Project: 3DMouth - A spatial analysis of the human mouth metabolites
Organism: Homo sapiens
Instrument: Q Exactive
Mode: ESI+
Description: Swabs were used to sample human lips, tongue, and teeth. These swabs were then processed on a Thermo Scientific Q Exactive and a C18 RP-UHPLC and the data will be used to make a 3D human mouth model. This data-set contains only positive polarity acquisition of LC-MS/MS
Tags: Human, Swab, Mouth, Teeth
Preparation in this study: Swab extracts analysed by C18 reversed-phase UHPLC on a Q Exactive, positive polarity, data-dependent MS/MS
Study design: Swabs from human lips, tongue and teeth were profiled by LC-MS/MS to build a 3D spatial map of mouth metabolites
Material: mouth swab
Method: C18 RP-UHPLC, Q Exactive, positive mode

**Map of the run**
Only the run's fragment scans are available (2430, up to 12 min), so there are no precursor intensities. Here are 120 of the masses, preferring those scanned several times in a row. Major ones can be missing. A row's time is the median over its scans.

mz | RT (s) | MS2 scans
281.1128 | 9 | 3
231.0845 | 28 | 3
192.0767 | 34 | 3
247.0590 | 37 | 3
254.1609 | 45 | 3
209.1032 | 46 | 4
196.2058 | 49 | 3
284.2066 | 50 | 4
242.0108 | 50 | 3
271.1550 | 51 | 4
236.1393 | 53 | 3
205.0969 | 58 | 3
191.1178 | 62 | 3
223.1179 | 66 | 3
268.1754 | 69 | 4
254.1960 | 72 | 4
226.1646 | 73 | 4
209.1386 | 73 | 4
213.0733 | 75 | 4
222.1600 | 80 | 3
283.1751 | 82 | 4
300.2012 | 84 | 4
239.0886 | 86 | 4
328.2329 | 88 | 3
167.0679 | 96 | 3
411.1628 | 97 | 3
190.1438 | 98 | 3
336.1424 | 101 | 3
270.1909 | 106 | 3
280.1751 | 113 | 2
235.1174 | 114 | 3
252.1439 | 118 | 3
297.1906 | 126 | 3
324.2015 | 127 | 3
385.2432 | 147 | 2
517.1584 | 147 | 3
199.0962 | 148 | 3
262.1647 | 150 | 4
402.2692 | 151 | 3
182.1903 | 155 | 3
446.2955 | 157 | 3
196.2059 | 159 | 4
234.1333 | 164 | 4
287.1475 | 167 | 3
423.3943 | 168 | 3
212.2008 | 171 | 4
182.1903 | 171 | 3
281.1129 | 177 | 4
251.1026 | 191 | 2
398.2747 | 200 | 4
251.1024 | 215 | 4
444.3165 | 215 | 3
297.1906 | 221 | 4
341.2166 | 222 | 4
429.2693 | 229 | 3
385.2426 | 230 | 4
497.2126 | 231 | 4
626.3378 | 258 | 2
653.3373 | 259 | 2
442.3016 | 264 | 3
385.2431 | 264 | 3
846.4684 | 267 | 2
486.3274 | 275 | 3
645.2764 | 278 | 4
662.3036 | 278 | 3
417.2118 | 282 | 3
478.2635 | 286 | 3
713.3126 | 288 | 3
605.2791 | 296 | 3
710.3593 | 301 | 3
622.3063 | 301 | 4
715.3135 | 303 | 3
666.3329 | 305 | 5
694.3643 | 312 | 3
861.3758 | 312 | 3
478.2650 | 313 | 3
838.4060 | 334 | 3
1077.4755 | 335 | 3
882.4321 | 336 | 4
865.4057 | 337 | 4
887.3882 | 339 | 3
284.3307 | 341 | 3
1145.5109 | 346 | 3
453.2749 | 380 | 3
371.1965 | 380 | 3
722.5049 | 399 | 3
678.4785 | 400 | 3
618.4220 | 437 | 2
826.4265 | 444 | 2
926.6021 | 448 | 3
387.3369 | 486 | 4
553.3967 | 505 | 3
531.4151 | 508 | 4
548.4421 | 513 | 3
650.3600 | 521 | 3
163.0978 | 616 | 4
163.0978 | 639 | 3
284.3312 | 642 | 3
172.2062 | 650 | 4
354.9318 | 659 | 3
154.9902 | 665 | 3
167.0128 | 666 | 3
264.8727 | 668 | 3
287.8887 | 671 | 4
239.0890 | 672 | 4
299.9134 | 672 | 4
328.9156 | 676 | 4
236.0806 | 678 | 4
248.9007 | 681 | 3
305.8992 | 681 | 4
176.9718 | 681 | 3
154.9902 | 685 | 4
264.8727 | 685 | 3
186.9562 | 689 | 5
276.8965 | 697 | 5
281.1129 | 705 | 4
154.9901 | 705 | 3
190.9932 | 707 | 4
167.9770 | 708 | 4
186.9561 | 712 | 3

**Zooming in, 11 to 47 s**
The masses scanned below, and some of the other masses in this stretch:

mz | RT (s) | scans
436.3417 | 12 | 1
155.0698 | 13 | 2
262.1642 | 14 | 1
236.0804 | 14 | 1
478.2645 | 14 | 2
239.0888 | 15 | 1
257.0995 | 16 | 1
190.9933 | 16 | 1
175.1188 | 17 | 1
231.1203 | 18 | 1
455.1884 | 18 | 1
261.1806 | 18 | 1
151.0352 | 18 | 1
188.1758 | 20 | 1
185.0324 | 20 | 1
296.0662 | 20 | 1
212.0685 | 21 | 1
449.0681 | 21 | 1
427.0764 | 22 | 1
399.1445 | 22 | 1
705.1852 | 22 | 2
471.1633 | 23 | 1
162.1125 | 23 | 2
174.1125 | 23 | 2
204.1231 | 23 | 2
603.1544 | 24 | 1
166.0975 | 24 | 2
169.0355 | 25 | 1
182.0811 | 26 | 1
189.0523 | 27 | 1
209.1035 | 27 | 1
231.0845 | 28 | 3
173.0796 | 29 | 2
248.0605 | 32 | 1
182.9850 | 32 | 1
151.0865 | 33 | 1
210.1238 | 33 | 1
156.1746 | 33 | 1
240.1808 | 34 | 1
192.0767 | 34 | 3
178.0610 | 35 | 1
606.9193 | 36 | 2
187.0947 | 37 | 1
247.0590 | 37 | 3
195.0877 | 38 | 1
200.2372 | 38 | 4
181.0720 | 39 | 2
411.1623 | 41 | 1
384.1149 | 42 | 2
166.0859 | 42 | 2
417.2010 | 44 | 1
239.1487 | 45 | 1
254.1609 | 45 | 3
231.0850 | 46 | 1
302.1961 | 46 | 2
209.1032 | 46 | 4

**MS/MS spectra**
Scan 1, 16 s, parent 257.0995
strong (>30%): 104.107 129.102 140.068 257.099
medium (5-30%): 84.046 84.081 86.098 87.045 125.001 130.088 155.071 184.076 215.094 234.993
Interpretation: Low-mass fragments fit 104.107 C5H14NO+, 87.045 C4H7O2+, 86.098 C5H12N+, 84.081 C5H10N+, 84.046 C4H6NO+. No confident formula. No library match.

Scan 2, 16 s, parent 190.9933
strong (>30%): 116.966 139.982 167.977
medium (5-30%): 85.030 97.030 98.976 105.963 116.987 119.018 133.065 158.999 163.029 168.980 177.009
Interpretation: Reads as inorganic or metal-containing ion. A better scan would help confirm this. (p = 0.78)

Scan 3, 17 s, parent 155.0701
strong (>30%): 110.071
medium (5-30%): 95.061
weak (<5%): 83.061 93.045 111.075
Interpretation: C8H11O3+; most likely C8H10O3 as [M+H]+. No structure assigned. A better scan would help confirm this. (p = 0.79).
Structure candidates for C8H10O3 [M+H]+, most likely first:
- Hydroxytyrosol, OCCc1ccc(O)c(O)c1 0.26
- other 0.74

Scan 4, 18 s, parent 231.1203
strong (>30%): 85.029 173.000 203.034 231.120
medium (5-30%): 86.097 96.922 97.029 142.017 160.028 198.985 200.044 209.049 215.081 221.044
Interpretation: Low-mass fragments fit 86.097 C5H12N+. No confident formula. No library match.

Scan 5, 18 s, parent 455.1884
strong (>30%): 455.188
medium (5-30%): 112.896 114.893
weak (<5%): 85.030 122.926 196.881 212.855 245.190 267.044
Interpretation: The ion is C20H32NaO10+. Another ion of the same compound would help confirm this.

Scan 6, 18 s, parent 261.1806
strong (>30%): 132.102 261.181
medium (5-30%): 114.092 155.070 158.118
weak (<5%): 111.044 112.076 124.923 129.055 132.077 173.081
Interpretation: Best ion formula, uncertain: C12H25N2O4+. (p = 0.85).
Assigned peaks:
- 114.092 C6H12NO+
- 132.102 C6H14NO2+
- 158.118 C8H16NO2+
- 261.181 C12H25N2O4+ precursor

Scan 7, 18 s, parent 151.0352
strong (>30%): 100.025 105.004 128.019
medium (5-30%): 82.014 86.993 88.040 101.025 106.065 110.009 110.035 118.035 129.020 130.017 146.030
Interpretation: Probably not a sample metabolite as such: magnesium adduct ion, MgC5H7N2O2+. (p = 0.79)

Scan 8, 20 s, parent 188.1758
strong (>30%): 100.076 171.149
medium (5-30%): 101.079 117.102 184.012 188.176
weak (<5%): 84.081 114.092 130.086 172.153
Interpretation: [M+H]+ of C9H21N3O; probably N1-Acetylspermidine, CC(=O)NCCCNCCCCN or a near isomer. (p = 0.76).
Assigned peaks:
- 100.076 C5H10NO+ loss of C4H12N2
- 114.092 C6H12NO+ loss of C3H10N2
- 117.102 C5H13N2O+ loss of C4H9N
- 171.149 C9H19N2O+ loss of NH3
- 188.176 C9H22N3O+ precursor
Structure candidates for C9H21N3O [M+H]+, most likely first:
- N1-Acetylspermidine, CC(=O)NCCCNCCCCN 0.38
- N8-Acetylspermidine, CC(=O)NCCCCNCCCN 0.04
- other 0.58

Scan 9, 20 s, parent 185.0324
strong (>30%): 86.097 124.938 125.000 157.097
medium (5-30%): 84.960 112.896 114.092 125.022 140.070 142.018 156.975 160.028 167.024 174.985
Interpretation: No confident formula. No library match.

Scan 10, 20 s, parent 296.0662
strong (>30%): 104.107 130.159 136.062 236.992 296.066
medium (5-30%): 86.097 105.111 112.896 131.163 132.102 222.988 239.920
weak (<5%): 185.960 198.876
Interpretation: Likely Glycero-3-phosphocholine, C[N+](C)(C)CCOP(=O)([O-])OCC(O)CO (C8H20NO6P, [M+K]+). (p = 0.72). Class: Glycerophospholipids.
Assigned peaks:
- 86.097 C5H12N+
- 104.107 C5H14NO+ choline
- 132.102 C6H14NO2+
- 236.992 C5H11KO6P+ (*CCOP(=O)([O-])OCC(O)CO)
- 296.066 C8H20KNO6P+ precursor
Structure candidates for C8H20NO6P [M+K]+, most likely first:
- Glycero-3-phosphocholine, C[N+](C)(C)CCOP(=O)([O-])OCC(O)CO 0.72
- beta-glycerylphosphocholine, C[N+](C)(C)CCOP(=O)([O-])OC(CO)CO 0.05
- other 0.23

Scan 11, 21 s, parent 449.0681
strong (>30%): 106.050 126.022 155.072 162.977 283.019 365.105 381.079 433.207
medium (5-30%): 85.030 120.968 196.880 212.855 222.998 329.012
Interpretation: Low-mass fragments fit 85.030 C4H5O2+. Candidate ion formulas, none certain: C16H21N2O9S2+, score 0.15. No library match.

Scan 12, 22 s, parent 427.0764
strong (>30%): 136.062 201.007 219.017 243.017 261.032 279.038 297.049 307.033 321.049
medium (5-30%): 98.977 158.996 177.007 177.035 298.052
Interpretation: No confident formula. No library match.

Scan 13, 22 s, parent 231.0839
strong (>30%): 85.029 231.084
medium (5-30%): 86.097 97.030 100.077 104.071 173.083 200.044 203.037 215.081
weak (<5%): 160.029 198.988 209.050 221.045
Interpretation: Losses from the precursor: CH5N to 200.044. No confident formula. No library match.

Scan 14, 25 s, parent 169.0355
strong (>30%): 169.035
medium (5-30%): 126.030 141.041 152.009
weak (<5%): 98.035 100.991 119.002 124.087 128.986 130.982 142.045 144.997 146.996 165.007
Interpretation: Tentatively Uric acid, O=c1[nH]c(=O)c2[nH]c(O)nc2[nH]1 or a related isomer (C5H4N4O3, [M+H]+). A better scan would help confirm this. (p = 0.51).
Assigned peaks:
- 98.035 C3H4N3O+ loss of C2HNO2
- 126.030 C4H4N3O2+ loss of HNCO
- 141.041 C4H5N4O2+ loss of CO
- 169.035 C5H5N4O3+ precursor

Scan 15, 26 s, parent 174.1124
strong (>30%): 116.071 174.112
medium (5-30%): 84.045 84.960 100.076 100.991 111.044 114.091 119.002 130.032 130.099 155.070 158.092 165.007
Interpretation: C8H16NO3+; most likely C8H15NO3 as [M+H]+. No structure assigned.

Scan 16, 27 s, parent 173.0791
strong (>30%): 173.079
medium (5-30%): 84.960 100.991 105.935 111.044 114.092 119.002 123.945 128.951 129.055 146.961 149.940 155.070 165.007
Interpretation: No confident formula. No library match.

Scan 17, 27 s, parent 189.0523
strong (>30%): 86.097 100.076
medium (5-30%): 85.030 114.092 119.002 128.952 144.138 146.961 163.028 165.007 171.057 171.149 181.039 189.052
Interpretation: Low-mass fragments fit 85.030 C4H5O2+. No confident formula. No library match.

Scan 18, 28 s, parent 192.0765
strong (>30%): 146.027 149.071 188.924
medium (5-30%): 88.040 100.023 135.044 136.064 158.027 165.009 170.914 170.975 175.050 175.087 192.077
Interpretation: C9H10N3O2+; most likely C9H9N3O2 as [M+H]+. No structure assigned. Much of the strong signal is not assigned to this ion.

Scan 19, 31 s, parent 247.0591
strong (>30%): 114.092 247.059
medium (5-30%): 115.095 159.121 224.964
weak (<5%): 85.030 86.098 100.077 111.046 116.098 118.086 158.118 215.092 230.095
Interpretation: Best ion formula, uncertain: C9H12KN4O2+. Another ion of the same compound would help confirm this.

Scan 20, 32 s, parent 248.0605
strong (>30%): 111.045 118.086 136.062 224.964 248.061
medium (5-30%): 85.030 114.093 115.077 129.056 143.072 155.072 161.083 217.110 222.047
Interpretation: Low-mass fragments fit 118.086 C5H12NO2+, 85.030 C4H5O2+. Candidate ion formulas, none certain: C9H14NO5S+, score 0.14. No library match.

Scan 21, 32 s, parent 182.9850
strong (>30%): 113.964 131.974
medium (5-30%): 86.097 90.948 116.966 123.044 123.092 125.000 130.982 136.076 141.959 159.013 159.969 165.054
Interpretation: Probably not a sample metabolite as such: iron adduct ion, FeC5H7N2O2+. (p = 0.77)

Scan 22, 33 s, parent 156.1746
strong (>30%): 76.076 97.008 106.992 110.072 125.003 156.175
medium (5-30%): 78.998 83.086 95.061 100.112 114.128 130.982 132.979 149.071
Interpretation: The ion is C10H22N+. Much of the strong signal is not assigned to this ion.

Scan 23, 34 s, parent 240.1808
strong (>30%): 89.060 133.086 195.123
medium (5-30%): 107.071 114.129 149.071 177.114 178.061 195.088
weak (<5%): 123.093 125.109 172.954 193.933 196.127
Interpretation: C10H26NO5+; most likely C10H22O5 as [M+NH4]+. No structure assigned. (p = 0.75).
Assigned peaks:
- 89.060 C4H9O2+
- 107.071 C4H11O3+
- 177.114 C8H17O4+
- 195.123 C8H19O5+ loss of C2H7N
Structure candidates for C10H22O5 [M+NH4]+, most likely first:
- 3,6,9,12-Tetraoxatetradecan-1-ol, CCOCCOCCOCCOCCO 0.38
- other 0.62

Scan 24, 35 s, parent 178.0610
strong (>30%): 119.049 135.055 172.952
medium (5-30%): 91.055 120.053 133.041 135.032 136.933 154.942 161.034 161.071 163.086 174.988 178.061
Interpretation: The ion is C8H8N3O2+.

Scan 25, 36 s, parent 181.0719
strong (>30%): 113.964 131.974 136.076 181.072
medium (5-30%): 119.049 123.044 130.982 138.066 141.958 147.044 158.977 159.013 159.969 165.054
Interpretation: C7H9N4O2+; most likely C7H8N4O2 as [M+H]+. No structure assigned.

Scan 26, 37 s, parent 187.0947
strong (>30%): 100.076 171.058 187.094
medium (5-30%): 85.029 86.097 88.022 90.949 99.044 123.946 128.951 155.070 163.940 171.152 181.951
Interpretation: Reads as inorganic or metal-containing ion. A better scan would help confirm this. (p = 0.78)

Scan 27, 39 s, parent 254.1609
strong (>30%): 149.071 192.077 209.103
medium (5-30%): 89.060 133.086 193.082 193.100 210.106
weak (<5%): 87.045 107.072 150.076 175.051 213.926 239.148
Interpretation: Losses from the precursor: C2H7N to 209.103. Low-mass fragments fit 89.060 C4H9O2+. No confident formula. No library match.

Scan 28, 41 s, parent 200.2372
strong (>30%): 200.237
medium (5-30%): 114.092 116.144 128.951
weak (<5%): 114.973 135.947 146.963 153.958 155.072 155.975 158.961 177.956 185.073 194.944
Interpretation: Best ion formula, uncertain: C13H30N+. A better scan would help confirm this.

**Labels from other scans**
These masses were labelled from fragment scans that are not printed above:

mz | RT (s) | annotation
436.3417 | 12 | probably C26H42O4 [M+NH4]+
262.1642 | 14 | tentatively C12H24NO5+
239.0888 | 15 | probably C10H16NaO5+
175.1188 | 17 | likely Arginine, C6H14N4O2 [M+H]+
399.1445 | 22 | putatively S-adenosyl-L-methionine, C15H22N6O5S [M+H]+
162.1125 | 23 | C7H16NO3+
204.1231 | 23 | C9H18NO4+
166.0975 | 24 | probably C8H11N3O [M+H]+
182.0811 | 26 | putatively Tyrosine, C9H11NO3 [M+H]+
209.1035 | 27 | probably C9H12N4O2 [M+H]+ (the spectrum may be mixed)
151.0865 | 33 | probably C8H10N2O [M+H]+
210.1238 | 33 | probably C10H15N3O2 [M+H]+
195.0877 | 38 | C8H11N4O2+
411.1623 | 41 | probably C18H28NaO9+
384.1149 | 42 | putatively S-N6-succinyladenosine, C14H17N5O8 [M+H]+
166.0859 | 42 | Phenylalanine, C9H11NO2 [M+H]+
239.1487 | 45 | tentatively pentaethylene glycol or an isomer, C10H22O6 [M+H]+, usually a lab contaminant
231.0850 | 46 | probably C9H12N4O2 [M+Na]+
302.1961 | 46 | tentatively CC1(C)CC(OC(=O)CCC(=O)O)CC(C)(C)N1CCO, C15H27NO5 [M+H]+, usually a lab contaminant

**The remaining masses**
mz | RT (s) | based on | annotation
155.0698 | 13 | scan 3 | probably C8H10O3 [M+H]+
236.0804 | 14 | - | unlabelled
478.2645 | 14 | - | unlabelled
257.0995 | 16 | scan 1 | unlabelled
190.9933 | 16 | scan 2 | probably an inorganic or metal-containing ion
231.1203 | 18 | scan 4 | unlabelled
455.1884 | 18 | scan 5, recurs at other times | probably C20H32NaO10+ (perhaps background, or a peak's tail)
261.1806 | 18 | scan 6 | tentatively C12H25N2O4+
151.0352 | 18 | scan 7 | probably a magnesium adduct ion
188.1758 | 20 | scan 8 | likely N1-Acetylspermidine or an isomer, C9H21N3O [M+H]+
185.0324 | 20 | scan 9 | unlabelled
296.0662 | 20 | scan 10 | likely Glycero-3-phosphocholine, C8H20NO6P [M+K]+
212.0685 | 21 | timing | probably [M+K]+ of the molecule that gives 174.1125 (C8H15NO3)
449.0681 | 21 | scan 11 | unlabelled
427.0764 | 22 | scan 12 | unlabelled
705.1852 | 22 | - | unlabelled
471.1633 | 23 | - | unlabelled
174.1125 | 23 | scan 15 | probably C8H15NO3 [M+H]+
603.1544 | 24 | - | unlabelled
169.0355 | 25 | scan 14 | tentatively Uric acid or an isomer, C5H4N4O3 [M+H]+
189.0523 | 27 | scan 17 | unlabelled
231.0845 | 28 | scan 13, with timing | probably [M+Na]+ of the molecule that gives 209.1035 (C9H12N4O2)
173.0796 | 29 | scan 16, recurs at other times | unlabelled (perhaps background, or a peak's tail)
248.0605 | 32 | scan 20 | unlabelled
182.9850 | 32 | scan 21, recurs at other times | probably an iron adduct ion (perhaps background, or a peak's tail)
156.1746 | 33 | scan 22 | probably C10H22N+ (the spectrum may be mixed)
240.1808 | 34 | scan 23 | probably C10H22O5 [M+NH4]+
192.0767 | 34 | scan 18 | probably C9H9N3O2 [M+H]+ (the spectrum may be mixed)
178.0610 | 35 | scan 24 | probably C8H8N3O2+
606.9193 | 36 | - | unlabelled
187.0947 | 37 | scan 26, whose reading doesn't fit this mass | unlabelled
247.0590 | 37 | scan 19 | tentatively C9H12KN4O2+
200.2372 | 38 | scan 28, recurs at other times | tentatively C13H30N+ (perhaps background, or a peak's tail)
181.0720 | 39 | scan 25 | probably C7H8N4O2 [M+H]+
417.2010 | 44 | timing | probably [2M+H]+ of the molecule that gives 231.0850 (C9H12N4O2)
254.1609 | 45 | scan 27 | unlabelled
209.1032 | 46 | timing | probably [M+H]+ of the molecule that gives 231.0850 (C9H12N4O2)

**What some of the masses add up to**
- At 23 s, 2 masses probably come from one molecule, C8H15NO3: 174.1125 [M+H]+ and 212.0685 [M+K]+.
- At 27 s, 2 masses probably come from one molecule, C9H12N4O2: 209.1035 [M+H]+ and 231.0845 [M+Na]+.
- At 46 s, 3 masses probably come from one molecule, C9H12N4O2: 231.0850 [M+Na]+, 209.1032 [M+H]+ and 417.2010 [2M+H]+.